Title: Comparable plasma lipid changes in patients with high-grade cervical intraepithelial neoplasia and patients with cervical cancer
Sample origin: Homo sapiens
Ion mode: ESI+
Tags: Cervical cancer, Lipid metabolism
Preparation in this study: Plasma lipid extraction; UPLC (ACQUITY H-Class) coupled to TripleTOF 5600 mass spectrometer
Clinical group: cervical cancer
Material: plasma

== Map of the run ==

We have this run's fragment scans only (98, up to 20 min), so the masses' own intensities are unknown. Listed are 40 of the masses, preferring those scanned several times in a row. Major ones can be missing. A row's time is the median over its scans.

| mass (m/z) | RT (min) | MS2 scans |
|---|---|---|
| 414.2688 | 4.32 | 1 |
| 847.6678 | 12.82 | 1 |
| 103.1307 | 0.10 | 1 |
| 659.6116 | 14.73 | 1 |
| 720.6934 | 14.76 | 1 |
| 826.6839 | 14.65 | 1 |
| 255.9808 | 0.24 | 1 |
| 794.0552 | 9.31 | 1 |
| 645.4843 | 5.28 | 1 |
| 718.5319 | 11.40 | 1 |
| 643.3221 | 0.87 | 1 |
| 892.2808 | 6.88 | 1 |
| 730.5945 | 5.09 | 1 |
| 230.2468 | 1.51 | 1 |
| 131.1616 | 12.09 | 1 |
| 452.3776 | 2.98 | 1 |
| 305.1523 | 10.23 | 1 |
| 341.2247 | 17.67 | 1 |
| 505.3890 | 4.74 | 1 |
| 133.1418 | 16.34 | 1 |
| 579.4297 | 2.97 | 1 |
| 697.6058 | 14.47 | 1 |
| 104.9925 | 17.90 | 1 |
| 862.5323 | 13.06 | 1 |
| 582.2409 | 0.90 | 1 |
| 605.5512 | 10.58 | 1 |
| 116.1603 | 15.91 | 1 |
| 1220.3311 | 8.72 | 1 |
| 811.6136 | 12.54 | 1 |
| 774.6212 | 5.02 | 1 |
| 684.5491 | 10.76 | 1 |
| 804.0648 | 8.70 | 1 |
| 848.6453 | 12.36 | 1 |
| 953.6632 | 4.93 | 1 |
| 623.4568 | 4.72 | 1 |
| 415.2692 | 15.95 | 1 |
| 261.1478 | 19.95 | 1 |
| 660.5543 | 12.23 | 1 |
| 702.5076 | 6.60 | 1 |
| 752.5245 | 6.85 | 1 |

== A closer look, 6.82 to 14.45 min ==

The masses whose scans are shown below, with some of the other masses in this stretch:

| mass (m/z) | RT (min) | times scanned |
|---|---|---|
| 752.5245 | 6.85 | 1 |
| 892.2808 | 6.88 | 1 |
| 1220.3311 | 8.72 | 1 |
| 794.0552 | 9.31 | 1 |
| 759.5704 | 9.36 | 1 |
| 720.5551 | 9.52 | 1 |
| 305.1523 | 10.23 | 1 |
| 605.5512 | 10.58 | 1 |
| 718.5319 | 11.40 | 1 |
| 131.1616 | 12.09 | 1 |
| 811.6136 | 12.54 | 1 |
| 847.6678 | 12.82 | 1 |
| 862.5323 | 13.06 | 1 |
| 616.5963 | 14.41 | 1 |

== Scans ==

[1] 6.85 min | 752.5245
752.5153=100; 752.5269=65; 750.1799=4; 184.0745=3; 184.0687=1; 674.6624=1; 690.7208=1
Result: Best ion formula, uncertain: C42H75NO8P+.

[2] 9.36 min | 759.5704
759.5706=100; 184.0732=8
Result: Likely the lipid PC 34:2 (C42H80NO8P, [M+H]+). The selected precursor is its M+1 isotope peak.

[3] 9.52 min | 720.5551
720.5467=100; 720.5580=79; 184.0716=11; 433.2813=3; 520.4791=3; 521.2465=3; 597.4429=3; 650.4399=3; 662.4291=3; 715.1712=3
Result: Likely the lipid PC 31:0 (C39H79NO8P, [M]+).

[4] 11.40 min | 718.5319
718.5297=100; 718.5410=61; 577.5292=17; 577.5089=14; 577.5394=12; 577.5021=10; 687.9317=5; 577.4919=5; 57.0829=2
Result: A weak lead: PE 34:1, C39H76NO8P, [M+H]+. A better scan would help confirm this.
Fragment ions:
- 718.5410 = precursor
- 718.5297 = precursor
- 577.5292 = C34H74O4P+

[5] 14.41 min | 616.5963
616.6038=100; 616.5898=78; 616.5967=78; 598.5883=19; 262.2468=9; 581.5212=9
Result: Reads as inorganic or metal-containing ion.

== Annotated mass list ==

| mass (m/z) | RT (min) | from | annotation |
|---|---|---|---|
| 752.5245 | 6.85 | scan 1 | tentatively C42H75NO8P+ |
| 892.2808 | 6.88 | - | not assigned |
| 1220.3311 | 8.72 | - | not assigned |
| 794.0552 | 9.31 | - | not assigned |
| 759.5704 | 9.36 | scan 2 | perhaps an isotope peak of C42H81NO8P+ |
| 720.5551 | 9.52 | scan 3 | likely PC 31:0, C39H79NO8P [M]+ |
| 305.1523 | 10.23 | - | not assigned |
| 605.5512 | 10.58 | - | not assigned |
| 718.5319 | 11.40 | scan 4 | tentatively PE 34:1, C39H76NO8P [M+H]+ |
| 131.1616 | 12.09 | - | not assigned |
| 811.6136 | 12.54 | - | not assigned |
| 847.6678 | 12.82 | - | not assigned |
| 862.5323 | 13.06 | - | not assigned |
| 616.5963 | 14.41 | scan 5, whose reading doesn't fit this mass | not assigned |